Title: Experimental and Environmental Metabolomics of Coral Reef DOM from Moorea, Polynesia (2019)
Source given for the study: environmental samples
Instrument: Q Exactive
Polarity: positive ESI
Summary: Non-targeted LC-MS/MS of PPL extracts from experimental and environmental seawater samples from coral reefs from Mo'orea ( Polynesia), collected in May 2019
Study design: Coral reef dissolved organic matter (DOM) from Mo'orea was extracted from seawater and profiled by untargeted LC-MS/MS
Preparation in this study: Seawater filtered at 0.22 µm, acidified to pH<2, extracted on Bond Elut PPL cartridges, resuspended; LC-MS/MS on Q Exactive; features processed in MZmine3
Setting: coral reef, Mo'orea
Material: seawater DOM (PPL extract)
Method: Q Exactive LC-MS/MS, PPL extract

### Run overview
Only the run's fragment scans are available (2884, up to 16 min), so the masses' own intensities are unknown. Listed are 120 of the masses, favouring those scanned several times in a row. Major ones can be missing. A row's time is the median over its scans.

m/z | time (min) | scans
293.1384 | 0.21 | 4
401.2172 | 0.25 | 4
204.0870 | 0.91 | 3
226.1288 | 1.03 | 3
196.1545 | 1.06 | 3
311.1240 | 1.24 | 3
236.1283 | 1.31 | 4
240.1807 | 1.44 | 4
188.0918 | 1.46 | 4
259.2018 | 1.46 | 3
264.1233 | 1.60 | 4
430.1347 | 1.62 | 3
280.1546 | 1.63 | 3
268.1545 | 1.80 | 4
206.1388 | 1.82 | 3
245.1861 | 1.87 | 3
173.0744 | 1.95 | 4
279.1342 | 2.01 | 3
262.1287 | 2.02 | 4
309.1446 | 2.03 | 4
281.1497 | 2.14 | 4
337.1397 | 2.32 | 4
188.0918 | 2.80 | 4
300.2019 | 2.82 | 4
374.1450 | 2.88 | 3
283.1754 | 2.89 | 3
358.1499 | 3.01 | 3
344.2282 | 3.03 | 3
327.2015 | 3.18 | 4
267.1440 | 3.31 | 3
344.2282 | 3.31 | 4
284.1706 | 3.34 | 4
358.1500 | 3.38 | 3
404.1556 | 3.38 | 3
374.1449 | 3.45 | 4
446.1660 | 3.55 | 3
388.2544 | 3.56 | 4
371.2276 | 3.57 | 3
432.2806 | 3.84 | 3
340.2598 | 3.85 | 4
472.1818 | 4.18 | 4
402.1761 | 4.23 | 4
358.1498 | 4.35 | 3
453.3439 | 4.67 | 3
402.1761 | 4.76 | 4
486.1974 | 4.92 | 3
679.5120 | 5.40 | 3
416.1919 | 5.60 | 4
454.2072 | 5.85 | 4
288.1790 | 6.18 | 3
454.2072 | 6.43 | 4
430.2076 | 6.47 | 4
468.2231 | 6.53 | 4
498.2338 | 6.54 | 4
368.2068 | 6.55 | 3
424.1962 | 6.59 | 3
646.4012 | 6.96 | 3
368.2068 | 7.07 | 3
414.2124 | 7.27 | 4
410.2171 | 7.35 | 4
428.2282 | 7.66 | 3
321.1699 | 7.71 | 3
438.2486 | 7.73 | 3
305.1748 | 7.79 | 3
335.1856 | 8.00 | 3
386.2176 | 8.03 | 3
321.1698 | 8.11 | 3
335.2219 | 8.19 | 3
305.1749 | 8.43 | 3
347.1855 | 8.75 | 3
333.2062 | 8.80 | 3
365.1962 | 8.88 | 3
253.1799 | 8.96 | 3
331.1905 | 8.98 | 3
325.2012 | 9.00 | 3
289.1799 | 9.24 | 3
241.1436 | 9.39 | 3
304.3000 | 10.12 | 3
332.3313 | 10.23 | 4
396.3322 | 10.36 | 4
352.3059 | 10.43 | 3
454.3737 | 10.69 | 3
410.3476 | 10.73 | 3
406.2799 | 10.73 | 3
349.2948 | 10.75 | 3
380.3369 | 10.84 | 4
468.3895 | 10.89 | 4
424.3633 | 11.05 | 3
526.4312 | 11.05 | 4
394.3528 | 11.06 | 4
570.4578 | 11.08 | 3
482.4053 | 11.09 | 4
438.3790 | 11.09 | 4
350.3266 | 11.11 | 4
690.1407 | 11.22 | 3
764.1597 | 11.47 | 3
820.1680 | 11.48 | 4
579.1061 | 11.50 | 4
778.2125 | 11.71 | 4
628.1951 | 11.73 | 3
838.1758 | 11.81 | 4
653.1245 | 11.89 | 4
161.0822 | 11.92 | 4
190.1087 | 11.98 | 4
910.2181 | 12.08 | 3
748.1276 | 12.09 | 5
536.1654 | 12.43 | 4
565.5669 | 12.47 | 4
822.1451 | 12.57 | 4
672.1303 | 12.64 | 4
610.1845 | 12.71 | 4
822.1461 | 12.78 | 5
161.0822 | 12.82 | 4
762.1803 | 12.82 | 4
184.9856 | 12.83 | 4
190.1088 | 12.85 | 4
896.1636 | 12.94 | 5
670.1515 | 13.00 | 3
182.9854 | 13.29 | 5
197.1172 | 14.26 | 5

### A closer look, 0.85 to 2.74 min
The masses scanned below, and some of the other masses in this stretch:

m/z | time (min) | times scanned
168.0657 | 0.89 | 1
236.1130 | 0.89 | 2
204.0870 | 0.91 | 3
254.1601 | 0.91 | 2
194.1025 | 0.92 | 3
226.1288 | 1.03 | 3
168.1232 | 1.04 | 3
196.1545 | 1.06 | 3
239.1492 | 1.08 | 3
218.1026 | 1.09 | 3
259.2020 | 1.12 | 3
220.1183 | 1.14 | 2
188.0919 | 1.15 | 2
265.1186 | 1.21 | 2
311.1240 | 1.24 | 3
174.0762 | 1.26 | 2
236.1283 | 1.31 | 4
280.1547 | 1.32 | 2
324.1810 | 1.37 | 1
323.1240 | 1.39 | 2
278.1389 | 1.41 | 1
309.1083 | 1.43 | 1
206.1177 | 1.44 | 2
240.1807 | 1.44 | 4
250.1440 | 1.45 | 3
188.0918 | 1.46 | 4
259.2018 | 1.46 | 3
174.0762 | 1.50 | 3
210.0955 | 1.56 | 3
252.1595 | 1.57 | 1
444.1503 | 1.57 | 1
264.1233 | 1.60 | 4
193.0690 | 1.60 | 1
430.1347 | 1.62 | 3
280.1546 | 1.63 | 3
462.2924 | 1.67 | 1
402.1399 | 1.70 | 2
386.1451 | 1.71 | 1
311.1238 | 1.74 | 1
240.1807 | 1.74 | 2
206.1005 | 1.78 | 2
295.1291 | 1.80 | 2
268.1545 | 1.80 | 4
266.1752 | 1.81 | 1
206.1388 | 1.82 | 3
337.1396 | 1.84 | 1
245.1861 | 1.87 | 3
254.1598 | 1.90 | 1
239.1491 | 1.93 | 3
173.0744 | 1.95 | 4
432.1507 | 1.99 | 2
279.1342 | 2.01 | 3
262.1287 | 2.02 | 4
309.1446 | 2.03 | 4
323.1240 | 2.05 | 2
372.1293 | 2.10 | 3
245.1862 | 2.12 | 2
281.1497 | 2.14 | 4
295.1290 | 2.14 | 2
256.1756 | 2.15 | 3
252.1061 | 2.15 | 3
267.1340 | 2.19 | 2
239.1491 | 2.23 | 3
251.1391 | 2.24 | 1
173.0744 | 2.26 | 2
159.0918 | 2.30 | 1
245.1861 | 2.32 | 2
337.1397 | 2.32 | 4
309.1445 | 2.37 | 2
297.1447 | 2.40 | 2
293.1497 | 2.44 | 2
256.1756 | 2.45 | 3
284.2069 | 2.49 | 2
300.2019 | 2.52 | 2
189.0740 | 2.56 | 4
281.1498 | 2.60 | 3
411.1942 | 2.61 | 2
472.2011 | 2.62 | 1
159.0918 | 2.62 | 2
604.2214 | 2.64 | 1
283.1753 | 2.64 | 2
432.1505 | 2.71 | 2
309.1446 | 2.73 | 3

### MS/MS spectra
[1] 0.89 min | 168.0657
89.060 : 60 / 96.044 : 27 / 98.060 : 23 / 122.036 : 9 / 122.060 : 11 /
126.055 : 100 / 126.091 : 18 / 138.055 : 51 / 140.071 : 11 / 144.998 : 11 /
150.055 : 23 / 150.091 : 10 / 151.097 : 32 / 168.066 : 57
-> The ion is C8H10NO3+.
Peak assignments: m/z 168.066 C8H10NO3+ precursor | m/z 150.055 C8H8NO2+ (loss of H2O) | m/z 140.071 C7H10NO2+ (loss of CO) | m/z 138.055 C7H8NO2+ (loss of CH2O) | m/z 126.055 C6H8NO2+ (loss of C2H2O) | m/z 122.060 C7H8NO+ (loss of CH2O2) | m/z 98.060 C5H8NO+ (loss of C3H2O2) | m/z 96.044 C5H6NO+ (loss of C3H4O2)

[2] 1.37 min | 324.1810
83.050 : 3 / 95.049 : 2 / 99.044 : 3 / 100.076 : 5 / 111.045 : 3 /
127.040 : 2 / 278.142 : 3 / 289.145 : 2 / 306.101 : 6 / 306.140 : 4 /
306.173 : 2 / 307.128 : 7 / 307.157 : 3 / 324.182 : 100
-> Ion C17H26NO5+, likely [M+H]+ of C17H25NO5; structure open. A better scan would help confirm this.
Peak assignments: m/z 324.182 C17H26NO5+ precursor | m/z 127.040 C6H7O3+ (loss of C11H19NO2) | m/z 111.045 C6H7O2+ | m/z 100.076 C5H10NO+ | m/z 99.044 C5H7O2+ | m/z 95.049 C6H7O+ | m/z 83.050 C5H7O+

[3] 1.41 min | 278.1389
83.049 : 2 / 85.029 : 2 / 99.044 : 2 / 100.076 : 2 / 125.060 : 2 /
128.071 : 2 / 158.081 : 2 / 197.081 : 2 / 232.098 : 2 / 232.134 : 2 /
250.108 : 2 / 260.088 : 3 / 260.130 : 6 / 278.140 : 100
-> The ion is C15H20NO4+.
Peak assignments: m/z 278.140 C15H20NO4+ precursor | m/z 250.108 C13H16NO4+ (loss of C2H4) | m/z 232.134 C14H18NO2+ (loss of CH2O2) | m/z 232.098 C13H14NO3+ (loss of C2H6O) | m/z 197.081 C10H13O4+ (loss of C5H7N) | m/z 158.081 C7H12NO3+ (loss of C8H8O) | m/z 128.071 C6H10NO2+ (loss of C9H10O2) | m/z 125.060 C7H9O2+ (loss of C8H11NO2) | m/z 100.076 C5H10NO+ (loss of C10H10O3) | m/z 99.044 C5H7O2+ (loss of C10H13NO2) | m/z 85.029 C4H5O2+ (loss of C11H15NO2) | m/z 83.049 C5H7O+ (loss of C10H13NO3)

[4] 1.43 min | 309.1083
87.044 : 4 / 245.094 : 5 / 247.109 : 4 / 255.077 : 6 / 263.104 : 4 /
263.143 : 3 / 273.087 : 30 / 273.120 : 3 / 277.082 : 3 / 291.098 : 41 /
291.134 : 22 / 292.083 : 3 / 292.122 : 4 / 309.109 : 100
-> Ion C14H17N2O6+, likely [M+H]+ of C14H16N2O6; structure open.
Peak assignments: m/z 309.109 C14H17N2O6+ precursor | m/z 292.083 C14H14NO6+ (loss of NH3) | m/z 291.098 C14H15N2O5+ (loss of H2O) | m/z 277.082 C13H13N2O5+ (loss of CH4O) | m/z 273.087 C14H13N2O4+ (loss of 2 H2O) | m/z 255.077 C14H11N2O3+ (loss of 3 H2O) | m/z 87.044 C4H7O2+

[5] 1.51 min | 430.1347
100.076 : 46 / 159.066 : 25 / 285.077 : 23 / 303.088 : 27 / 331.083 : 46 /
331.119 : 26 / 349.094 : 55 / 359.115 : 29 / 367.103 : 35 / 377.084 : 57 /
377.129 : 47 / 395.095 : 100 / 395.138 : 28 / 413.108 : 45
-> The ion is C18H24NO11+.

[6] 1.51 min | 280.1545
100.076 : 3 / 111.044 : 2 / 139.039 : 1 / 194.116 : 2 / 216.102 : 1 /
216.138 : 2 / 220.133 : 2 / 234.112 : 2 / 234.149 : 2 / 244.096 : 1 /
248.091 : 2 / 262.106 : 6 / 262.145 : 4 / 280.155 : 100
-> Best ion formula, uncertain: C15H22NO4+.
Peak assignments: m/z 280.155 C15H22NO4+ precursor | m/z 262.145 C15H20NO3+ (loss of H2O) | m/z 234.149 C14H20NO2+ (loss of CH2O2) | m/z 234.112 C13H16NO3+ (loss of C2H6O) | m/z 220.133 C13H18NO2+ (loss of C2H4O2) | m/z 216.138 C14H18NO+ (loss of CH2O2 + H2O) | m/z 216.102 C13H14NO2+ | m/z 139.039 C7H7O3+ (loss of C8H15NO) | m/z 111.044 C6H7O2+ (loss of C9H15NO2) | m/z 100.076 C5H10NO+ (loss of C10H12O3)

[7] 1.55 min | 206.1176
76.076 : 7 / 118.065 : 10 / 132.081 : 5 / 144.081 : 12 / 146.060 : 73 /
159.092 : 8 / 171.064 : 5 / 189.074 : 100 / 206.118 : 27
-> Best ion formula, uncertain: C12H16NO2+.

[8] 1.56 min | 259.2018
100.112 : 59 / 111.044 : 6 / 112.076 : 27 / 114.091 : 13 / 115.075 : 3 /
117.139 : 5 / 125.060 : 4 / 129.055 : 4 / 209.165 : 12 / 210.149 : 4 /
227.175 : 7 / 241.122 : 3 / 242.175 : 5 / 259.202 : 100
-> [M+H]+ of C13H26N2O3; a weak lead is 7-(6-aminohexylamino)-7-oxoheptanoic acid, NCCCCCCNC(=O)CCCCCC(=O)O or something close to it. Likely class: Fatty Acyls.
Peak assignments: m/z 259.202 C13H27N2O3+ precursor | m/z 242.175 C13H24NO3+ (loss of NH3) | m/z 227.175 C12H23N2O2+ (loss of CH4O) | m/z 210.149 C12H20NO2+ | m/z 209.165 C12H21N2O+ | m/z 129.055 C6H9O3+ (loss of C7H18N2) | m/z 125.060 C7H9O2+ | m/z 117.139 C6H17N2+ (loss of C7H10O3) | m/z 115.075 C6H11O2+ (loss of C7H16N2O) | m/z 114.091 C6H12NO+ (loss of C7H15NO2) | m/z 112.076 C6H10NO+ (loss of C7H17NO2) | m/z 111.044 C6H7O2+ | m/z 100.112 C6H14N+ (loss of C7H13NO3)
Candidates for C13H26N2O3 [M+H]+, with the chance of each: 7-(6-aminohexylamino)-7-oxoheptanoic acid, NCCCCCCNC(=O)CCCCCC(=O)O (0.27) | methyl 6-(6-aminohexylamino)-6-oxohexanoate, COC(=O)CCCCC(=O)NCCCCCCN (0.03) | other (0.70)

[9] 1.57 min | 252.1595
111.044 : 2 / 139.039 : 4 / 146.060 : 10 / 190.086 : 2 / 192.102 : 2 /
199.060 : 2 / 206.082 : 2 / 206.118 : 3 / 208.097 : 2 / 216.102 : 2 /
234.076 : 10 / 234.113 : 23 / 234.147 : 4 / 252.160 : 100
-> Best ion formula, uncertain: C14H22NO3+. A better scan would help confirm this.

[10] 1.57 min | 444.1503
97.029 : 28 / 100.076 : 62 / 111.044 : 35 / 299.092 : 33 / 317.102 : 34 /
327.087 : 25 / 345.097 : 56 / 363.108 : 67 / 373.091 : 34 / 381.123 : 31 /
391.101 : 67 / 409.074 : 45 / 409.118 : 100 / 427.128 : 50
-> The ion is C19H26NO11+.
Peak assignments: m/z 363.108 C18H19O8+ | m/z 345.097 C18H17O7+ | m/z 327.087 C18H15O6+ | m/z 317.102 C17H17O6+ | m/z 299.092 C17H15O5+ | m/z 111.044 C6H7O2+ | m/z 97.029 C5H5O2+

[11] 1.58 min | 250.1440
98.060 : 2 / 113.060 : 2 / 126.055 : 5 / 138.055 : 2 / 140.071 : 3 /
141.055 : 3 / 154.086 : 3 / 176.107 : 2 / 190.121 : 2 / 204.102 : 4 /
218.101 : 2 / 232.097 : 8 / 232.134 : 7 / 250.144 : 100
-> The ion is C14H20NO3+.
Peak assignments: m/z 250.144 C14H20NO3+ precursor | m/z 232.134 C14H18NO2+ (loss of H2O) | m/z 204.102 C12H14NO2+ (loss of C2H6O) | m/z 176.107 C11H14NO+ (loss of C3H6O2) | m/z 154.086 C8H12NO2+ (loss of C6H8O) | m/z 141.055 C7H9O3+ (loss of C7H11N) | m/z 140.071 C7H10NO2+ (loss of C7H10O) | m/z 138.055 C7H8NO2+ (loss of C7H12O) | m/z 126.055 C6H8NO2+ (loss of C8H12O) | m/z 113.060 C6H9O2+ (loss of C8H11NO) | m/z 98.060 C5H8NO+ (loss of C9H12O2)

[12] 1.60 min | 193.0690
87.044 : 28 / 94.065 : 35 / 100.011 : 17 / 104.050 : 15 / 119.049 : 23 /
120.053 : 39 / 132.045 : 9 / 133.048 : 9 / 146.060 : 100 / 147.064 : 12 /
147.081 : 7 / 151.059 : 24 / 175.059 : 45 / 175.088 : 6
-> Ion C10H10NO3+, likely [M+H]+ of C10H9NO3; structure open. What was isolated is the M+1 isotope of that ion.

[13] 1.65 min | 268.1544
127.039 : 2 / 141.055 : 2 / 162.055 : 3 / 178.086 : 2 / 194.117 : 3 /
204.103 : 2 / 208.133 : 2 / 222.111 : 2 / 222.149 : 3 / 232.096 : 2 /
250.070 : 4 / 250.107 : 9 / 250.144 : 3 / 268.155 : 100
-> Best ion formula, uncertain: C14H22NO4+.
Peak assignments: m/z 268.155 C14H22NO4+ precursor | m/z 250.144 C14H20NO3+ (loss of H2O) | m/z 222.149 C13H20NO2+ (loss of CH2O2) | m/z 208.133 C12H18NO2+ (loss of C2H4O2) | m/z 204.103 C12H14NO2+ | m/z 194.117 C11H16NO2+ (loss of C3H6O2) | m/z 178.086 C10H12NO2+ (loss of C4H10O2) | m/z 141.055 C7H9O3+ (loss of C7H13NO) | m/z 127.039 C6H7O3+ (loss of C8H15NO)

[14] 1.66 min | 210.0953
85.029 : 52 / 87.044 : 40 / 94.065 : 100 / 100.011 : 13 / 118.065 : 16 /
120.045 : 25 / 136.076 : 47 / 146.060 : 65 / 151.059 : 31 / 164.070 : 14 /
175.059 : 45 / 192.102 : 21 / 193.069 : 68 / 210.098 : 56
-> [M+H]+ of C10H12N2O3, probably Kynurenine, Nc1ccccc1C(=O)CC(N)C(=O)O. What was isolated is the M+1 isotope of that ion.

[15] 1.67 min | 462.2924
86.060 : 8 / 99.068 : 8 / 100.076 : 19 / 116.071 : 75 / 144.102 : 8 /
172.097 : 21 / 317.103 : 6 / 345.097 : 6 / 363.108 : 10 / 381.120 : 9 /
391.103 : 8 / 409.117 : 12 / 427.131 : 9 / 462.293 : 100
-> Low-mass fragments fit 172.097 C8H14NO3+, 144.102 C7H14NO2+, 116.071 C5H10NO2+, 100.076 C5H10NO+, 86.060 C4H8NO+. Formula: undetermined. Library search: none.

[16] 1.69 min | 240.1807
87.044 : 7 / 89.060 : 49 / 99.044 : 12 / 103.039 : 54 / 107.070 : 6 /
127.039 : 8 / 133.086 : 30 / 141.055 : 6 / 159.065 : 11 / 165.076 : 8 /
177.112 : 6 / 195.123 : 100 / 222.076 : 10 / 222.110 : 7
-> Ion C10H26NO5+, likely [M+NH4]+ of C10H22O5; structure open. Likely class: Organooxygen compounds.
Peak assignments: m/z 195.123 C8H19O5+ (loss of C2H7N) | m/z 177.112 C8H17O4+ | m/z 107.070 C4H11O3+ (loss of C6H15NO2) | m/z 103.039 C4H7O3+ | m/z 99.044 C5H7O2+ | m/z 89.060 C4H9O2+ | m/z 87.044 C4H7O2+
Candidates for C10H22O5 [M+NH4]+, with the chance of each: 3,6,9,12-Tetraoxatetradecan-1-ol, CCOCCOCCOCCOCCO (0.43) | other (0.57)

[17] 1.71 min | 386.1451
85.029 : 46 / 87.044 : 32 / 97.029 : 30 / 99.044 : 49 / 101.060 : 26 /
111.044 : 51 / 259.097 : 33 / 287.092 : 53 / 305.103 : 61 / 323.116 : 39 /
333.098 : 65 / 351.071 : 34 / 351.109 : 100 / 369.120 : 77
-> Ion C17H24NO9+, likely [M+NH4]+ of C17H20O9; structure open.
Peak assignments: m/z 333.098 C17H17O7+ (loss of 2 H2O + NH3) | m/z 305.103 C16H17O6+ | m/z 287.092 C16H15O5+ | m/z 259.097 C15H15O4+ | m/z 111.044 C6H7O2+ | m/z 101.060 C5H9O2+ | m/z 99.044 C5H7O2+ | m/z 97.029 C5H5O2+ | m/z 87.044 C4H7O2+ | m/z 85.029 C4H5O2+

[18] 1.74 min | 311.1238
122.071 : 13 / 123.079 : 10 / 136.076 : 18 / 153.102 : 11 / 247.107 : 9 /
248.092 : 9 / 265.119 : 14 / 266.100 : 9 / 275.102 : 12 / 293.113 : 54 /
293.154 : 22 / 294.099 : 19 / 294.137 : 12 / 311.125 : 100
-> Ion C14H19N2O6+, likely [M+H]+ of C14H18N2O6; structure open.
Peak assignments: m/z 311.125 C14H19N2O6+ precursor | m/z 293.113 C14H17N2O5+ (loss of H2O) | m/z 265.119 C13H17N2O4+ (loss of CH2O2) | m/z 248.092 C13H14NO4+ (loss of CH5NO2) | m/z 247.107 C13H15N2O3+ (loss of CH2O2 + H2O) | m/z 153.102 C8H13N2O+ (loss of C6H6O5) | m/z 136.076 C8H10NO+ (loss of C6H9NO5)

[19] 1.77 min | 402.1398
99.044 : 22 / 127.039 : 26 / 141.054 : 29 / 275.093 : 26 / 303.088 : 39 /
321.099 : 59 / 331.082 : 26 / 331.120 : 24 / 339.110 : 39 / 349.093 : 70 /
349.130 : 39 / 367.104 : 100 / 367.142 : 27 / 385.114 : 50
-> Ion C17H24NO10+, likely [M+NH4]+ of C17H20O10; structure open.

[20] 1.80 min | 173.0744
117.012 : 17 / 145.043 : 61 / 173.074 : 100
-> Ion C7H13N2OS+, likely [M+H]+ of C7H12N2OS; structure open.
Peak assignments: m/z 173.074 C7H13N2OS+ precursor | m/z 145.043 C5H9N2OS+ (loss of C2H4) | m/z 117.012 C3H5N2OS+ (loss of C4H8)

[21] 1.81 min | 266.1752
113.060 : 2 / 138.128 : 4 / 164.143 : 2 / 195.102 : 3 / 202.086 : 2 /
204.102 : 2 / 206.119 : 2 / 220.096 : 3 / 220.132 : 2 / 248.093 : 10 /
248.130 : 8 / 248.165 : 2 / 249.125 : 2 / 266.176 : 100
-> Best ion formula, uncertain: C15H24NO3+.

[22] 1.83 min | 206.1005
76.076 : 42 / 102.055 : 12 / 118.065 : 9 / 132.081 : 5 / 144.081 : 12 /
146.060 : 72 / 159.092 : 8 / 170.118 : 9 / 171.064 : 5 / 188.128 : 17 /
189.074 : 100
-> Neutral losses: NH3 to 189.074. Low-mass fragments fit 144.081 C10H10N+, 118.065 C8H8N+, 102.055 C4H8NO2+, 76.076 C3H10NO+. Formula: undetermined. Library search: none.

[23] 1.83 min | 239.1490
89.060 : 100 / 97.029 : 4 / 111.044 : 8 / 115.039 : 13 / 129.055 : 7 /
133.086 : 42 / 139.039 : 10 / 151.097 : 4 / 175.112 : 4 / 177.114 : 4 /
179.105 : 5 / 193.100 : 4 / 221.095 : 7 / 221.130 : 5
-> Tentative formulas, best first: C10H23O6+ 0.59. Top candidate: [M+H]+ of C10H22O6. Under C10H23O6+: assigned ions: 151.097 C6H15O4+, 133.086 C6H13O3+, 129.055 C6H9O3+, 115.039 C5H7O3+, 111.044 C6H7O2+, 97.029 C5H5O2+, 89.060 C4H9O2+. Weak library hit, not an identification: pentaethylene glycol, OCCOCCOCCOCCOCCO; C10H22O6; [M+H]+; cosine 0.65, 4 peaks.

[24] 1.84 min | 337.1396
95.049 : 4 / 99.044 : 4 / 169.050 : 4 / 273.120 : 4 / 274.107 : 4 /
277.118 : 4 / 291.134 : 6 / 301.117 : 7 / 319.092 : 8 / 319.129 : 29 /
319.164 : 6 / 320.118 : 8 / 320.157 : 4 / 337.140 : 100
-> The ion is C16H21N2O6+. A better scan would help confirm this.
Peak assignments: m/z 337.140 C16H21N2O6+ precursor | m/z 319.129 C16H19N2O5+ (loss of H2O) | m/z 291.134 C15H19N2O4+ (loss of CH2O2) | m/z 277.118 C14H17N2O4+ (loss of C2H4O2) | m/z 274.107 C15H16NO4+ (loss of CH5NO2) | m/z 169.050 C8H9O4+ (loss of C8H12N2O2) | m/z 99.044 C5H7O2+ | m/z 95.049 C6H7O+

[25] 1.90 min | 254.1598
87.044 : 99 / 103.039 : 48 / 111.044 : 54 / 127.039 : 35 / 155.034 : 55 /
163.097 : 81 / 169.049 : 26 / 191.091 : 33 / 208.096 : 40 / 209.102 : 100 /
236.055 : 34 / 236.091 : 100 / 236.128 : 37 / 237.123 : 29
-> Ion C10H24NO6+, likely [M+NH4]+ of C10H20O6; structure open. A better scan would help confirm this.
Peak assignments: m/z 209.102 C8H17O6+ (loss of C2H7N) | m/z 191.091 C8H15O5+ | m/z 163.097 C7H15O4+ (loss of C3H9NO2) | m/z 127.039 C6H7O3+ | m/z 111.044 C6H7O2+ | m/z 103.039 C4H7O3+ | m/z 87.044 C4H7O2+

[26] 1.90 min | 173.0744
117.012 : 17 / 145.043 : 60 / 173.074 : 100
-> Ion C7H13N2OS+, likely [M+H]+ of C7H12N2OS; structure open.
Peak assignments: m/z 173.074 C7H13N2OS+ precursor | m/z 145.043 C5H9N2OS+ (loss of C2H4) | m/z 117.012 C3H5N2OS+ (loss of C4H8)

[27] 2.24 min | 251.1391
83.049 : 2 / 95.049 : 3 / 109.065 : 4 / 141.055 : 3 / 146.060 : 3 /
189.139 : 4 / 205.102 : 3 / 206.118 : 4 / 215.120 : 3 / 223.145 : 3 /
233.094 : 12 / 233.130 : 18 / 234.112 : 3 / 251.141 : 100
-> Neutral losses: NH3 to 234.112, H2O to 233.130, CO to 223.145, CH3NO to 206.118. Low-mass fragments fit 141.055 C7H9O3+, 109.065 C7H9O+, 95.049 C6H7O+, 83.049 C5H7O+. Formula: undetermined. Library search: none.

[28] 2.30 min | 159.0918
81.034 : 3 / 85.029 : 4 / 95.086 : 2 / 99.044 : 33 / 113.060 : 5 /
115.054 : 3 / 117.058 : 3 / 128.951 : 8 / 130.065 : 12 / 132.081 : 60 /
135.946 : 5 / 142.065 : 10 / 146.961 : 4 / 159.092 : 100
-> The ion is C10H11N2+.
Peak assignments: m/z 159.092 C10H11N2+ precursor | m/z 142.065 C10H8N+ (loss of NH3) | m/z 132.081 C9H10N+ (loss of HCN) | m/z 130.065 C9H8N+ (loss of CH3N) | m/z 115.054 C9H7+ (loss of CH4N2)

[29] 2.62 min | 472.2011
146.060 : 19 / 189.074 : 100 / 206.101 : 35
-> Formula: undetermined. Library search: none.

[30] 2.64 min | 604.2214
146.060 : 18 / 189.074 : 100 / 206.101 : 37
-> Formula: undetermined. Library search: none.

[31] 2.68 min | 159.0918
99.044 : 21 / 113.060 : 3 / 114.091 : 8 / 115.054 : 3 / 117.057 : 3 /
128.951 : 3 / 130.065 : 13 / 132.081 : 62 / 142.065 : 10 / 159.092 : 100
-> The ion is C10H11N2+.
Peak assignments: m/z 159.092 C10H11N2+ precursor | m/z 142.065 C10H8N+ (loss of NH3) | m/z 132.081 C9H10N+ (loss of HCN) | m/z 130.065 C9H8N+ (loss of CH3N) | m/z 115.054 C9H7+ (loss of CH4N2)

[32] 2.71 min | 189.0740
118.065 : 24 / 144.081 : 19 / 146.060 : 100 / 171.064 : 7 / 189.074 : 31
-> Formula: undetermined. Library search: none.

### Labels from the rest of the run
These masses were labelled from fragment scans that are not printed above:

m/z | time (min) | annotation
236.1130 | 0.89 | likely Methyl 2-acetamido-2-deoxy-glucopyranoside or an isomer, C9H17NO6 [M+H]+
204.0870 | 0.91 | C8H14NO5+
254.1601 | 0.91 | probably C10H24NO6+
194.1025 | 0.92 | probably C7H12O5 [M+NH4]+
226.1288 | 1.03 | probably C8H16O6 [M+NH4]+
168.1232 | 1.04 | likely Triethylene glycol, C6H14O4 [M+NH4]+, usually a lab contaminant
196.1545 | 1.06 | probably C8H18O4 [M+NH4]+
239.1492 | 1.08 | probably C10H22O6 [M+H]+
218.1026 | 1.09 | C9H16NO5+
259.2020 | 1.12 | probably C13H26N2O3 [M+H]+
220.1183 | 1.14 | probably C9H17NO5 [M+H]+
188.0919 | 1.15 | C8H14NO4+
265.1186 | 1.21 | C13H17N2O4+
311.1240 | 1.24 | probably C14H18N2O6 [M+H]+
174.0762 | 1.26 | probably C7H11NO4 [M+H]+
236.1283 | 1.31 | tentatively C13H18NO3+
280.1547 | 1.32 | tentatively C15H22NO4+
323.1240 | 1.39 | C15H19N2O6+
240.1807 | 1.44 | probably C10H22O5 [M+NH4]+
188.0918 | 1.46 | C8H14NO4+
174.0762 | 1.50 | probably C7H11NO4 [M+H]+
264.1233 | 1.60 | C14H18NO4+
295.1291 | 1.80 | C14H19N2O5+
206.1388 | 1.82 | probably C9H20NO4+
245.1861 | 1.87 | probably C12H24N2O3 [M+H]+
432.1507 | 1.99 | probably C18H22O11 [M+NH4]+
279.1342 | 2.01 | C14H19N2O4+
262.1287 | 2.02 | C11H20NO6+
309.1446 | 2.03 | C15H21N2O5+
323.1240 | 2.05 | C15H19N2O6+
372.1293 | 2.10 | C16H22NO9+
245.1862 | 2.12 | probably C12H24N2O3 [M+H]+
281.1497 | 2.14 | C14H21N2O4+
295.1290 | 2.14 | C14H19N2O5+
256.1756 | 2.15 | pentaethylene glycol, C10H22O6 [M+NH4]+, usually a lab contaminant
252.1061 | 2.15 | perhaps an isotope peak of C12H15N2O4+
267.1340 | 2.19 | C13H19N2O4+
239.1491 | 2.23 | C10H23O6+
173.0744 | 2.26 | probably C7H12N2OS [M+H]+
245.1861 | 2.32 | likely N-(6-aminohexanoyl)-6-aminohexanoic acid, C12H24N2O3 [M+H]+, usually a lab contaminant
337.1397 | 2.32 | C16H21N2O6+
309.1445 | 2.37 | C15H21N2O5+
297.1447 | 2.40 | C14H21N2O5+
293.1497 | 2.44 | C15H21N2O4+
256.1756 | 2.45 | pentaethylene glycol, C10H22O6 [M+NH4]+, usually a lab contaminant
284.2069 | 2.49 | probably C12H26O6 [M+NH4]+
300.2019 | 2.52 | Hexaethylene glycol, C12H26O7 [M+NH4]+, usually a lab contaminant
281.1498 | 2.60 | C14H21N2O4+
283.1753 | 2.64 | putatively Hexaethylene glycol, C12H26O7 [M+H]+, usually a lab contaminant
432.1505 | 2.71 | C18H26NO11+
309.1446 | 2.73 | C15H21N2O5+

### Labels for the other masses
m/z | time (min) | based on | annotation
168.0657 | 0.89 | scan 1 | C8H10NO3+
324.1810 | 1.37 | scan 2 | probably C17H25NO5 [M+H]+
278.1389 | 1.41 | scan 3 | C15H20NO4+
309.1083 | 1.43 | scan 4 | probably C14H16N2O6 [M+H]+
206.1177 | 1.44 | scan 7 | tentatively C12H16NO2+
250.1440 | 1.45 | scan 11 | C14H20NO3+
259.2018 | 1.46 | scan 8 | tentatively 7-(6-aminohexylamino)-7-oxoheptanoic acid or an isomer, C13H26N2O3 [M+H]+, usually a lab contaminant
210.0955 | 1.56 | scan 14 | perhaps an isotope peak of C10H13N2O3+
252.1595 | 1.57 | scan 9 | tentatively C14H22NO3+
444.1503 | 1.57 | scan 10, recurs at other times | C19H26NO11+ (perhaps background, or a peak's tail)
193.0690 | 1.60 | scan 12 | perhaps an isotope peak of C10H10NO3+
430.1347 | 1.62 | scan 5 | probably C18H24NO11+
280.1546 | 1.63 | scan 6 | tentatively C15H22NO4+
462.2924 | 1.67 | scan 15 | no label
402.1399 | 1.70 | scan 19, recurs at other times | probably C17H20O10 [M+NH4]+ (perhaps background, or a peak's tail)
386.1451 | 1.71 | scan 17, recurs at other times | probably C17H20O9 [M+NH4]+ (perhaps background, or a peak's tail)
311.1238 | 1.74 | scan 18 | probably C14H18N2O6 [M+H]+
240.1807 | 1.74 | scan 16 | probably C10H22O5 [M+NH4]+
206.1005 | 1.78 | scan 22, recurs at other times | no label (perhaps background, or a peak's tail)
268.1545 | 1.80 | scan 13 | tentatively C14H22NO4+
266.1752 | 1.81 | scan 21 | tentatively C15H24NO3+
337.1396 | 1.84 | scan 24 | probably C16H21N2O6+
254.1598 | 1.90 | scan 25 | probably C10H20O6 [M+NH4]+
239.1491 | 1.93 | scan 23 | no label
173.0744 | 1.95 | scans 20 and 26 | probably C7H12N2OS [M+H]+
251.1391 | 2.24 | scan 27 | no label
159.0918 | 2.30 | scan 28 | C10H11N2+
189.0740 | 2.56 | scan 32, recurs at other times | no label (perhaps background, or a peak's tail)
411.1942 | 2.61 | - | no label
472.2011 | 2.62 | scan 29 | no label
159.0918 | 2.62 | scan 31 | C10H11N2+
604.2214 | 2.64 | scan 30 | no label